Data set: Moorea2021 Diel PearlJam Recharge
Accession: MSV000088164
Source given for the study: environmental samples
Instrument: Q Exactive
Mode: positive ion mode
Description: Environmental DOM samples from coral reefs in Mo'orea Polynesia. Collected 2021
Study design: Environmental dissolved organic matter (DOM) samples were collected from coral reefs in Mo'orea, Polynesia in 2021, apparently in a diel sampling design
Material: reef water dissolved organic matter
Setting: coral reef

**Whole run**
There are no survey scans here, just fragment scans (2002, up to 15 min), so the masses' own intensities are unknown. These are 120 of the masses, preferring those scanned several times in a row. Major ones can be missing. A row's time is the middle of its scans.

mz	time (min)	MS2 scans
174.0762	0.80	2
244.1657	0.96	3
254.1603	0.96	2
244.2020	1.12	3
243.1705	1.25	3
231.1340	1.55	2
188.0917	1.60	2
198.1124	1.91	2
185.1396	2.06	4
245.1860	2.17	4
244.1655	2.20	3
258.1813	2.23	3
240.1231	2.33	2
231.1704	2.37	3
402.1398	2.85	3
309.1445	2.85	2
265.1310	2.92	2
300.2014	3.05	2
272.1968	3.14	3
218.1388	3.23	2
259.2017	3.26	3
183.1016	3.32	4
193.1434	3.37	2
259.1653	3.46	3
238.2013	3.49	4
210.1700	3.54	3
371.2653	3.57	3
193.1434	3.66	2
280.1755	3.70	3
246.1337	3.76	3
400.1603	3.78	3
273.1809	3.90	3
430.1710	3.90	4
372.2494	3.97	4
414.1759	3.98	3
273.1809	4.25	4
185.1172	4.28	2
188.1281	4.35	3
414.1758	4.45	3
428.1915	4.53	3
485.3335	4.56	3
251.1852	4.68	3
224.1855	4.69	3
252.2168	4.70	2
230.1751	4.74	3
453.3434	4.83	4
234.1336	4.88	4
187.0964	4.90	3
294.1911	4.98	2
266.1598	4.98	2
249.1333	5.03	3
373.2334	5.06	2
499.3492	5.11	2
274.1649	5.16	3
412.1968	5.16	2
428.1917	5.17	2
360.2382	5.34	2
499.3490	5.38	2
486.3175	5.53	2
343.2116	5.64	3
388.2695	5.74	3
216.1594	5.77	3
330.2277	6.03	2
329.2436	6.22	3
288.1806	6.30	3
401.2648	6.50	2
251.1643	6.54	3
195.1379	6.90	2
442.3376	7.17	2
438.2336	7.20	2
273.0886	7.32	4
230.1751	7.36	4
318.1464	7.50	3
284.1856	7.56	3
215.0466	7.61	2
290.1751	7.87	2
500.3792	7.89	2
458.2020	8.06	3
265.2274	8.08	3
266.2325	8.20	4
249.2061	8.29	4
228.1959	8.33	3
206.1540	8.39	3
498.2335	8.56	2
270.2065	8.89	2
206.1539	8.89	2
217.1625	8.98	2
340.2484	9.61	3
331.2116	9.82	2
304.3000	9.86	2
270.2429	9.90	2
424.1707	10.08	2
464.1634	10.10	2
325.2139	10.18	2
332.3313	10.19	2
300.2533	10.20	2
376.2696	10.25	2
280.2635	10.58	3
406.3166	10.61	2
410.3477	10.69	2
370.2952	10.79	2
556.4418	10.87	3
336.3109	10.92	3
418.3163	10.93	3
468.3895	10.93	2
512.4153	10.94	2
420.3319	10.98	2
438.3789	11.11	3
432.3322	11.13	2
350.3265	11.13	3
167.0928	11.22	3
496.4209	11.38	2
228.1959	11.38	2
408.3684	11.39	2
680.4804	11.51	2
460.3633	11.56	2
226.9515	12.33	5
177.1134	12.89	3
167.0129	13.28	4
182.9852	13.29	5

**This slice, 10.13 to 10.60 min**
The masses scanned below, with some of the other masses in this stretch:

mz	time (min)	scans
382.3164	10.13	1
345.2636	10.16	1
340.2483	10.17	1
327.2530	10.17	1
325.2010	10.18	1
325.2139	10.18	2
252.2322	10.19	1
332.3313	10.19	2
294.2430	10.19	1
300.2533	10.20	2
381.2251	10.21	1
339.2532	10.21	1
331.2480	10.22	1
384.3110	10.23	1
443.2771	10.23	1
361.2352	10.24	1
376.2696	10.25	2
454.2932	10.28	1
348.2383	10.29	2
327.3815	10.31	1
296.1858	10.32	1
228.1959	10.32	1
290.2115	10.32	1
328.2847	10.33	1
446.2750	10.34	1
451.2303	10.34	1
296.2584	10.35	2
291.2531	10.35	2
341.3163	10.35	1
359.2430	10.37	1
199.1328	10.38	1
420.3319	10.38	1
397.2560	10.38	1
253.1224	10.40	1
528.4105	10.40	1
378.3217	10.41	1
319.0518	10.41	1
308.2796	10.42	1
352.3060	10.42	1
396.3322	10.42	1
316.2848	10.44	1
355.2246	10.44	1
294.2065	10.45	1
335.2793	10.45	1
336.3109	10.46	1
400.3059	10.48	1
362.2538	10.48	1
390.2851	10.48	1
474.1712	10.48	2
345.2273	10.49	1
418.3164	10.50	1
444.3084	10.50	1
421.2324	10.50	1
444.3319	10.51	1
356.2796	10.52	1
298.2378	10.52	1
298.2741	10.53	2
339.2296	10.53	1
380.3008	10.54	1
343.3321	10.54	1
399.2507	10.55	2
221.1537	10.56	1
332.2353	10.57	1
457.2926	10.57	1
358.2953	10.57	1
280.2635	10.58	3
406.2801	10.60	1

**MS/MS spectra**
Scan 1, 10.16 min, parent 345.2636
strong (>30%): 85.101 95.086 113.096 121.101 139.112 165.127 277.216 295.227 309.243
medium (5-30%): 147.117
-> Tentatively the lipid FA 18:1;O3 methyl ester (C19H36O5, [M+H]+). Confidence 0.54.
Assigned peaks: 309.243: C19H33O3+; 295.227: C18H31O3+; 277.216: C18H29O2+; 165.127: C11H17O+; 147.117: C11H15+; 139.112: C9H15O+; 121.101: C9H13+; 113.096: C7H13O+; 95.086: C7H11+; 85.101: C6H13+

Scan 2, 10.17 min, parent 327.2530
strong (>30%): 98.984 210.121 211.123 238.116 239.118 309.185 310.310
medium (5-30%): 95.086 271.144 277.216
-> Ion formula C19H35O4+; adduct and structure open. A better scan would help confirm this. Much of the strong signal is not assigned to this ion.

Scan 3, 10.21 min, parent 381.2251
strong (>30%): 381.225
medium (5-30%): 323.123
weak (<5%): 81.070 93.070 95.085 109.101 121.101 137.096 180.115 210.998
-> Ion formula C19H34NaO6+; adduct and structure open. This ion alone may not settle the call.

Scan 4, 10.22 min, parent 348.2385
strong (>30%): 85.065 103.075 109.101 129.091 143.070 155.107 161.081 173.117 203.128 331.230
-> Ion formula probably C17H34NO6+. Confidence 0.75.
Assigned peaks: 203.128: C10H19O4+; 173.117: C9H17O3+; 161.081: C7H13O4+; 155.107: C9H15O2+; 143.070: C7H11O3+; 129.091: C7H13O2+; 109.101: C8H13+; 103.075: C5H11O2+; 85.065: C5H9O+

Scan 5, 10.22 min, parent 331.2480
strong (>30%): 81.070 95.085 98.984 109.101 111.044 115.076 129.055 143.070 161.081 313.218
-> Ion C18H35O5+, likely [M+H]+ of C18H34O5; structure open. Confidence 0.82.
Assigned peaks: 161.081: C7H13O4+; 143.070: C7H11O3+; 129.055: C6H9O3+; 115.076: C6H11O2+; 111.044: C6H7O2+; 109.101: C8H13+; 95.085: C7H11+; 81.070: C6H9+

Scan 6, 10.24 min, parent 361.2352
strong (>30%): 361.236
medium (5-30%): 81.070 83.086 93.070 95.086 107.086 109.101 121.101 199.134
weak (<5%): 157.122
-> Ion formula probably C20H34NaO4+. Confidence 0.85.
Assigned peaks: 361.236: C20H34NaO4+ (precursor); 199.134: C11H19O3+; 157.122: C9H17O2+; 121.101: C9H13+; 109.101: C8H13+; 107.086: C8H11+; 95.086: C7H11+; 93.070: C7H9+; 83.086: C6H11+; 81.070: C6H9+

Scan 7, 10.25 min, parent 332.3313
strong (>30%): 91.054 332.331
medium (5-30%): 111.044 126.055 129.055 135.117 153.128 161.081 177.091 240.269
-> [M]+ of C23H42N; a weak lead is Benzyl-dimethyl-tetradecylammonium, CCCCCCCCCCCCCC[N+](C)(C)Cc1ccccc1 or something close to it.

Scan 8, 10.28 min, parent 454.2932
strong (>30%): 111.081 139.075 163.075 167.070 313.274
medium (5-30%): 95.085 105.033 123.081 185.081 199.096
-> Lipid: LPE 16:0 (C21H44NO7P, [M+H]+).
Assigned peaks: 313.274: C19H37O3+; 199.096: C10H15O4+; 185.081: C9H13O4+; 167.070: C9H11O3+; 163.075: C10H11O2+; 139.075: C8H11O2+; 123.081: C8H11O+; 111.081: C7H11O+; 105.033: C7H5O+; 95.085: C7H11+

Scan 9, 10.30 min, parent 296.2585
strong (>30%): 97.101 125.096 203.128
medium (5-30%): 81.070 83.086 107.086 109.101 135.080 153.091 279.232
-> Ion formula C18H34NO2+; adduct and structure open. Confidence 0.97.
Assigned peaks: 279.232: C18H31O2+; 153.091: C9H13O2+; 135.080: C9H11O+; 125.096: C8H13O+; 109.101: C8H13+; 107.086: C8H11+; 97.101: C7H13+; 83.086: C6H11+; 81.070: C6H9+

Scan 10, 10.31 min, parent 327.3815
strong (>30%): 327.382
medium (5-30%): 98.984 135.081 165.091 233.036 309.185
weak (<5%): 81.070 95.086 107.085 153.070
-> By mass alone: 107.085 C8H11+, 95.086 C7H11+, 81.070 C6H9+.

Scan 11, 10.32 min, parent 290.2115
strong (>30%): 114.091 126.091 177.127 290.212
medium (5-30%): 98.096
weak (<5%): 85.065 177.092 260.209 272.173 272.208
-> Ion formula probably C18H28NO2+. Confidence 0.82.
Assigned peaks: 290.212: C18H28NO2+ (precursor); 177.127: C12H17O+; 126.091: C7H12NO+; 114.091: C6H12NO+; 98.096: C6H12N+

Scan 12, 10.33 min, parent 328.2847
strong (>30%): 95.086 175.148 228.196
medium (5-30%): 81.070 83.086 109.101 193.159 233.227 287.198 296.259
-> Ion formula C19H38NO3+; adduct and structure open. A better scan would help confirm this. Confidence 0.93.
Assigned peaks: 296.259: C18H34NO2+; 233.227: C17H29+; 228.196: C13H26NO2+; 175.148: C13H19+; 109.101: C8H13+; 95.086: C7H11+; 83.086: C6H11+; 81.070: C6H9+

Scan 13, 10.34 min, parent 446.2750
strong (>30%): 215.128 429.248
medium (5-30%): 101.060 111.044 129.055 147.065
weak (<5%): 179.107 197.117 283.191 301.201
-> Tentatively CC1(C)COC(=O)CCCCC(=O)OCC(C)(C)COC(=O)CCCCC(=O)OC1 (C22H36O8, [M+NH4]+). Confidence 0.66.
Possible structures for C22H36O8 [M+NH4]+ (probability): 66% CC1(C)COC(=O)CCCCC(=O)OCC(C)(C)COC(=O)CCCCC(=O)OC1; 34% none of these
Assigned peaks: 429.248: C22H37O8+; 301.201: C16H29O5+; 215.128: C11H19O4+; 197.117: C11H17O3+; 147.065: C6H11O4+; 129.055: C6H9O3+; 111.044: C6H7O2+; 101.060: C5H9O2+

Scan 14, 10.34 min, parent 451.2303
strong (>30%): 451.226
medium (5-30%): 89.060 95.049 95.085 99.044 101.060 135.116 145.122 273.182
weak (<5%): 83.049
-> Elutes with scan 13, and together they fit one molecule, C22H36O8, as [M+NH4]+ there and [M+Na]+ here. Without that clue: By mass alone: 101.060 C5H9O2+, 95.085 C7H11+, 95.049 C6H7O+, 89.060 C4H9O2+, 83.049 C5H7O+. Often a marker: 89.060 (polyethylene glycol unit); isomers are possible.

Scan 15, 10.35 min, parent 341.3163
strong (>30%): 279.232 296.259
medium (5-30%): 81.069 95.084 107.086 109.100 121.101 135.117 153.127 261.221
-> Losses from the precursor: C2H7N to 296.259. By mass alone: 153.127 C10H17O+, 135.117 C10H15+, 121.101 C9H13+, 107.086 C8H11+.

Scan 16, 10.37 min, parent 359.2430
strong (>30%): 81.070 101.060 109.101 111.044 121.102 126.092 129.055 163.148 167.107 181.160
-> Ion C19H35O6+, likely [M+H]+ of C19H34O6; structure open. A better scan would help confirm this. Confidence 0.90.
Assigned peaks: 167.107: C10H15O2+; 163.148: C12H19+; 129.055: C6H9O3+; 121.102: C9H13+; 111.044: C6H7O2+; 109.101: C8H13+; 101.060: C5H9O2+; 81.070: C6H9+

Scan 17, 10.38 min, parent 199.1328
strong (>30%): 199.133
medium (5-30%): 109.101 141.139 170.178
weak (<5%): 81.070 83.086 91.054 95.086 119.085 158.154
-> Ion formula C11H19O3+; adduct and structure open.

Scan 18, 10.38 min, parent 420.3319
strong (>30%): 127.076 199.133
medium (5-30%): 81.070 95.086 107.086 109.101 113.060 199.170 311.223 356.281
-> Tentative formulas, best first: C22H46NO6+, score 0.62. The first would be C22H42O6 as [M+NH4]+. Assuming C22H46NO6+: assigned ions: 199.170 C12H23O2+, 199.133 C11H19O3+, 127.076 C7H11O2+, 113.060 C6H9O2+, 109.101 C8H13+, 107.086 C8H11+, 95.086 C7H11+, 81.070 C6H9+.

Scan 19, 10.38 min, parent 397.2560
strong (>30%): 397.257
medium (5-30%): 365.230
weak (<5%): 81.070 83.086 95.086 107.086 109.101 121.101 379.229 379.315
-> Ion C20H38NaO6+, likely [M+Na]+ of C20H38O6; structure open. Confidence 0.88.
Assigned peaks: 397.257: C20H38NaO6+ (precursor); 365.230: C19H34NaO5+; 121.101: C9H13+; 109.101: C8H13+; 107.086: C8H11+; 95.086: C7H11+; 83.086: C6H11+; 81.070: C6H9+

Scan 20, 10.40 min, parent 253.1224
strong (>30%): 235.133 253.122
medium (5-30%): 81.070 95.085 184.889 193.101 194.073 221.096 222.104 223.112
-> Ion formula C17H17O2+; adduct and structure open. A better scan would help confirm this.

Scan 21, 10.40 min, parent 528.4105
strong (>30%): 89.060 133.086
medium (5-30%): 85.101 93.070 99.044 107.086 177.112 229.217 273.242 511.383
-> Ion C26H58NO9+, likely [M+NH4]+ of C26H54O9; structure open. Confidence 0.97.
Possible structures for C26H54O9 [M+NH4]+ (probability): 46% CCCCCCCCCCOCCOCCOCCOCCOCCOCCOCCOCCO; 5% CC(C)CCCCCCCOCCOCCOCCOCCOCCOCCOCCOCCO; 49% none of these
Assigned peaks: 511.383: C26H55O9+; 273.242: C16H33O3+; 229.217: C14H29O2+; 177.112: C8H17O4+; 133.086: C6H13O3+; 107.086: C8H11+; 99.044: C5H7O2+; 93.070: C7H9+; 89.060: C4H9O2+; 85.101: C6H13+

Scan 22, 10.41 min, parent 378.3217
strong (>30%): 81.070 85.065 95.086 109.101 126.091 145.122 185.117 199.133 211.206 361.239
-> Tentative formulas, best first: C20H44NO5+, score 0.30. By mass alone: 145.122 C8H17O2+, 126.091 C7H12NO+, 109.101 C8H13+, 95.086 C7H11+, 85.065 C5H9O+, 81.070 C6H9+.

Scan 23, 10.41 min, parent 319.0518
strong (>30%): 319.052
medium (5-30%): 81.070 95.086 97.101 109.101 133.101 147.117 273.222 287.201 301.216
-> By mass alone: 109.101 C8H13+, 97.101 C7H13+, 95.086 C7H11+, 81.070 C6H9+.

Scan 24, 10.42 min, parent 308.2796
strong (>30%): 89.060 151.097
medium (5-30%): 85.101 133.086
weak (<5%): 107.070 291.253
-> [M+NH4]+ of C16H34O4; a weak lead is 2-[2-(2-decoxyethoxy)ethoxy]ethanol, CCCCCCCCCCOCCOCCOCCO or something close to it. Confidence 0.56.
Assigned peaks: 291.253: C16H35O4+; 151.097: C6H15O4+; 107.070: C4H11O3+; 85.101: C6H13+

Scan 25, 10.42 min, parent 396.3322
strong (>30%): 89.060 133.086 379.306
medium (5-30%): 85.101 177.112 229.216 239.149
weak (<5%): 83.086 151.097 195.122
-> [M+NH4]+ of C20H42O6; a weak lead is 2-[2-[2-[2-(2-decoxyethoxy)ethoxy]ethoxy]ethoxy]ethanol, CCCCCCCCCCOCCOCCOCCOCCOCCO or something close to it. Confidence 0.51.
Assigned peaks: 379.306: C20H43O6+; 239.149: C10H23O6+; 177.112: C8H17O4+; 151.097: C6H15O4+; 133.086: C6H13O3+; 89.060: C4H9O2+; 85.101: C6H13+

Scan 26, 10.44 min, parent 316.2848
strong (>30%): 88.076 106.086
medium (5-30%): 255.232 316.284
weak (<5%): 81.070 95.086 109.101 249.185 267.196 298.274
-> [M+H]+ of C18H37NO3; a weak lead is N,N-bis(2-hydroxyethyl)tetradecanamide, CCCCCCCCCCCCCC(=O)N(CCO)CCO or something close to it. Confidence 0.55.
Assigned peaks: 316.284: C18H38NO3+ (precursor); 255.232: C16H31O2+; 106.086: C4H12NO2+; 88.076: C4H10NO+

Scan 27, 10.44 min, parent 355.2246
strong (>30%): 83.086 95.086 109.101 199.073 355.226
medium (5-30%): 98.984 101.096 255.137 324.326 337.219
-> Ion formula probably C21H32NaO3+. A better scan would help confirm this. Confidence 0.80.
Assigned peaks: 355.226: C21H32NaO3+ (precursor); 199.073: C11H12NaO2+; 109.101: C8H13+; 101.096: C6H13O+; 95.086: C7H11+; 83.086: C6H11+

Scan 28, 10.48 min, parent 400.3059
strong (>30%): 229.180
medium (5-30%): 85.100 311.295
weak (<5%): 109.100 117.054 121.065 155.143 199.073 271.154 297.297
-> Ion formula probably C22H42NO5+. Confidence 0.55.
Assigned peaks: 311.295: C20H39O2+; 229.180: C13H25O3+; 85.100: C6H13+

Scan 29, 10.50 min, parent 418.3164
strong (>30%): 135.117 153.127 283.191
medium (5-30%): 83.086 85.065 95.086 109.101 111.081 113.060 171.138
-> Ion formula probably C22H44NO6+. Confidence 0.67.
Assigned peaks: 171.138: C10H19O2+; 153.127: C10H17O+; 135.117: C10H15+; 113.060: C6H9O2+; 111.081: C7H11O+; 109.101: C8H13+; 95.086: C7H11+; 85.065: C5H9O+; 83.086: C6H11+

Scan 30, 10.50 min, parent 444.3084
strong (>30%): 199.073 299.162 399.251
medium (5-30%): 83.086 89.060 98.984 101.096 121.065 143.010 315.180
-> Ion C20H47NO7P+, likely [M+NH4]+ of C20H43O7P; structure open. Confidence 0.83.
Possible structures for C20H43O7P [M+NH4]+ (probability): 10% CCCCCCOCCOP(=O)(OCCOCCCC)OCCOCCCC (in silico); 90% none of these
Assigned peaks: 399.251: C18H40O7P+; 299.162: C12H28O6P+; 199.073: C6H16O5P+; 143.010: C2H8O5P+; 121.065: C8H9O+; 101.096: C6H13O+; 98.984: H4O4P+; 89.060: C4H9O2+; 83.086: C6H11+

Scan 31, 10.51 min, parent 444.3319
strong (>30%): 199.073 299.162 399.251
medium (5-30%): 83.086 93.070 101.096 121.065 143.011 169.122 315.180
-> Ion C24H46NO6+, likely [M+NH4]+ of C24H42O6; structure open. Much of the strong signal is not assigned to this ion.

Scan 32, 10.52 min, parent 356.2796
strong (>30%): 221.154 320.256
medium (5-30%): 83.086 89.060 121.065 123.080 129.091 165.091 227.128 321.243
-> Ion formula C20H38NO4+; adduct and structure open. A better scan would help confirm this.

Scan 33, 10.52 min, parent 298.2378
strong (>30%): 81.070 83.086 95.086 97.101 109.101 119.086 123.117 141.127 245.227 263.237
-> Ion formula C17H32NO3+; adduct and structure open. Confidence 0.99.
Assigned peaks: 141.127: C9H17O+; 123.117: C9H15+; 119.086: C9H11+; 109.101: C8H13+; 97.101: C7H13+; 95.086: C7H11+; 83.086: C6H11+; 81.070: C6H9+

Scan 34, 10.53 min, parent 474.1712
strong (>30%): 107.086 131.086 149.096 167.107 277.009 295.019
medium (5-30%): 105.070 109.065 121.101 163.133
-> By mass alone: 167.107 C10H15O2+, 163.133 C8H19O3+, 149.096 C10H13O+, 131.086 C10H11+, 121.101 C9H13+, 109.065 C7H9O+, 107.086 C8H11+, 105.070 C8H9+.

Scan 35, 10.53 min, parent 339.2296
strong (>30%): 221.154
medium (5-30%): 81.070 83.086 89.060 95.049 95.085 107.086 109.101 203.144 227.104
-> Ion formula probably C16H36O5P+. A better scan would help confirm this. Confidence 0.86.
Assigned peaks: 227.104: C8H20O5P+; 221.154: C14H21O2+; 203.144: C14H19O+; 109.101: C8H13+; 107.086: C8H11+; 95.085: C7H11+; 95.049: C6H7O+; 89.060: C4H9O2+; 83.086: C6H11+; 81.070: C6H9+

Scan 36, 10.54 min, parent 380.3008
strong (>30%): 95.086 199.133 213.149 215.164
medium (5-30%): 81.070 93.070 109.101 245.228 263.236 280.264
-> Ion formula probably C19H42NO6+. A better scan would help confirm this. Confidence 0.75.
Assigned peaks: 280.264: C18H34NO+; 199.133: C11H19O3+; 109.101: C8H13+; 95.086: C7H11+; 93.070: C7H9+; 81.070: C6H9+

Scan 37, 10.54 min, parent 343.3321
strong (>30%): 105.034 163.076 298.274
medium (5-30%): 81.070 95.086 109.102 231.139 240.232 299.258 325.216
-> Tentative formulas, best first: C20H43N2O2+, score 0.51. The first would be C20H42N2O2 as [M+H]+. Assuming C20H43N2O2+: fragments: 298.274 C18H36NO2+, 240.232 C15H30NO+, 109.102 C8H13+, 95.086 C7H11+, 81.070 C6H9+. Losses from the precursor: C2H7N to 298.274.

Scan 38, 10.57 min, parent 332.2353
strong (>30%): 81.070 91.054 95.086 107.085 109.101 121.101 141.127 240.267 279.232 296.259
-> Losses from the precursor: HCl to 296.259. By mass alone: 141.127 C9H17O+, 121.101 C9H13+, 109.101 C8H13+, 107.085 C8H11+, 95.086 C7H11+, 91.054 C7H7+, 81.070 C6H9+. Often a marker: 91.054 (benzyl or tropylium); isomers are possible.

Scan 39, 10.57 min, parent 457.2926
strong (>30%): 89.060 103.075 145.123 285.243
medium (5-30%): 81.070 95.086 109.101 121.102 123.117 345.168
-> Tentative formulas, best first: C21H46O8P+, score 0.26; C26H42NaO5+, score 0.10. By mass alone: 145.123 C8H17O2+, 123.117 C9H15+, 121.102 C9H13+, 109.101 C8H13+, 103.075 C5H11O2+, 95.086 C7H11+, 89.060 C4H9O2+, 81.070 C6H9+. Often a marker: 89.060 (polyethylene glycol unit); isomers are possible.

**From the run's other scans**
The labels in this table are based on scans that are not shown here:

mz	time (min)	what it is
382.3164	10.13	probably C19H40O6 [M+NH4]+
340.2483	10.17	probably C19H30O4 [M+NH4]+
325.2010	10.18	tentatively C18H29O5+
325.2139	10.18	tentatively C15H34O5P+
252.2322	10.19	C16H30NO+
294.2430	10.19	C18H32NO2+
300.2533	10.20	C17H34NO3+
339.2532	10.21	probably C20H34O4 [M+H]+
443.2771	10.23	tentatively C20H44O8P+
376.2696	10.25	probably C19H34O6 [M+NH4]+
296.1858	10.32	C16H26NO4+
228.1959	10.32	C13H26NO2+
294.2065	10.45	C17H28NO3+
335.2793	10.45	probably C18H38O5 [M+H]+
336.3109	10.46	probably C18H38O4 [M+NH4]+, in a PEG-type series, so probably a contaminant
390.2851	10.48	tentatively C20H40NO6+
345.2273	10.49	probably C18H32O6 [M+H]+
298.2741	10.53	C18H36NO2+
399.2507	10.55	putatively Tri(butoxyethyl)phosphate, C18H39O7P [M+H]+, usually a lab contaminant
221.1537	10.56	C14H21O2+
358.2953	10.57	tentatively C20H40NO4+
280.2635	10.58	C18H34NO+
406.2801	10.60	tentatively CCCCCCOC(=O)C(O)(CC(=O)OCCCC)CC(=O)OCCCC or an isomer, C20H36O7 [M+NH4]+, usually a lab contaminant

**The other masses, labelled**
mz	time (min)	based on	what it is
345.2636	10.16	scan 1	tentatively FA 18:1;O3 methyl ester, C19H36O5 [M+H]+
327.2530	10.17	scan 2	probably C19H35O4+ (the spectrum may be mixed)
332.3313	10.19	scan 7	tentatively Benzyl-dimethyl-tetradecylammonium or an isomer, C23H42N [M]+, usually a lab contaminant
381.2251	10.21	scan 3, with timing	probably [M+Na]+ of the molecule that gives 376.2696 (C19H34O6)
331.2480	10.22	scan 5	probably C18H34O5 [M+H]+
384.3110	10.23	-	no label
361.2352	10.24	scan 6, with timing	probably [M+Na]+ of the molecule that gives 339.2532 (C20H34O4)
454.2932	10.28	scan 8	LPE 16:0, C21H44NO7P [M+H]+
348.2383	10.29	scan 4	tentatively C17H34NO6+
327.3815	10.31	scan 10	no label
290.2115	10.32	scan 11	tentatively C18H28NO2+
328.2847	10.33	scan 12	probably C19H38NO3+
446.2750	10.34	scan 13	tentatively CC1(C)COC(=O)CCCCC(=O)OCC(C)(C)COC(=O)CCCCC(=O)OC1, C22H36O8 [M+NH4]+, usually a lab contaminant
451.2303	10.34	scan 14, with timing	probably [M+Na]+ of the molecule that gives 446.2750 (C22H36O8), usually a lab contaminant
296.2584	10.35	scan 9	C18H34NO2+
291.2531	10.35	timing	probably [M+H]+ of the molecule that gives 308.2796 (tentatively 2-[2-(2-decoxyethoxy)ethoxy]ethanol or an isomer), usually a lab contaminant
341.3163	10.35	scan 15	no label
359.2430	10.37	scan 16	probably C19H34O6 [M+H]+
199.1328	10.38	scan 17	probably C11H19O3+
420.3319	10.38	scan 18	no label
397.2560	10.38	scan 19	probably C20H38O6 [M+Na]+
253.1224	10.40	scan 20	probably C17H17O2+
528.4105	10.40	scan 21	probably C26H54O9 [M+NH4]+
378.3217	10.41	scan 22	no label
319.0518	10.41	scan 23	no label
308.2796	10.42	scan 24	tentatively 2-[2-(2-decoxyethoxy)ethoxy]ethanol or an isomer, C16H34O4 [M+NH4]+, usually a lab contaminant
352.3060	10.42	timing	probably [M+NH4]+ of the molecule that gives 335.2793 (C18H38O5)
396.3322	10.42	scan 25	tentatively 2-[2-[2-[2-(2-decoxyethoxy)ethoxy]ethoxy]ethoxy]ethanol or an isomer, C20H42O6 [M+NH4]+, usually a lab contaminant
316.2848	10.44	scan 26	tentatively N,N-bis(2-hydroxyethyl)tetradecanamide or an isomer, C18H37NO3 [M+H]+, usually a lab contaminant
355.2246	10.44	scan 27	tentatively C21H32NaO3+
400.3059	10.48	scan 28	tentatively C22H42NO5+
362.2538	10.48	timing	probably [M+NH4]+ of the molecule that gives 345.2273 (C18H32O6)
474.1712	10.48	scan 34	no label
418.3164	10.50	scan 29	tentatively C22H44NO6+
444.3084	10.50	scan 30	probably C20H43O7P [M+NH4]+
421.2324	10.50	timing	probably [M+Na]+ of the molecule that gives 399.2507 (putatively Tri(butoxyethyl)phosphate), usually a lab contaminant
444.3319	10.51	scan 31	probably C24H42O6 [M+NH4]+ (the spectrum may be mixed)
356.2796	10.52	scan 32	probably C20H38NO4+
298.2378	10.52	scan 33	C17H32NO3+
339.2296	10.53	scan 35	tentatively C16H36O5P+
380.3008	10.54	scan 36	tentatively C19H42NO6+
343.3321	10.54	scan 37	no label
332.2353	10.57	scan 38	no label
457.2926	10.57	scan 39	no label

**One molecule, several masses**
- At 10.21 min, 2 masses probably come from one molecule, C20H34O4: 339.2532 [M+H]+ and 361.2352 [M+Na]+.
- At 10.25 min, 2 masses probably come from one molecule, C19H34O6: 376.2696 [M+NH4]+ and 381.2251 [M+Na]+.
- At 10.34 min, 2 masses probably come from one molecule, tentatively CC1(C)COC(=O)CCCCC(=O)OCC(C)(C)COC(=O)CCCCC(=O)OC1 (C22H36O8), usually a lab contaminant: 446.2750 [M+NH4]+ and 451.2303 [M+Na]+.
- At 10.42 min, 2 masses probably come from one molecule, tentatively 2-[2-(2-decoxyethoxy)ethoxy]ethanol or an isomer (C16H34O4), usually a lab contaminant: 308.2796 [M+NH4]+ and 291.2531 [M+H]+.
- At 10.45 min, 2 masses probably come from one molecule, C18H38O5: 335.2793 [M+H]+ and 352.3060 [M+NH4]+.
- At 10.49 min, 2 masses probably come from one molecule, C18H32O6: 345.2273 [M+H]+ and 362.2538 [M+NH4]+.
- At 10.55 min, 2 masses probably come from one molecule, putatively Tri(butoxyethyl)phosphate (C18H39O7P), usually a lab contaminant: 399.2507 [M+H]+ and 421.2324 [M+Na]+.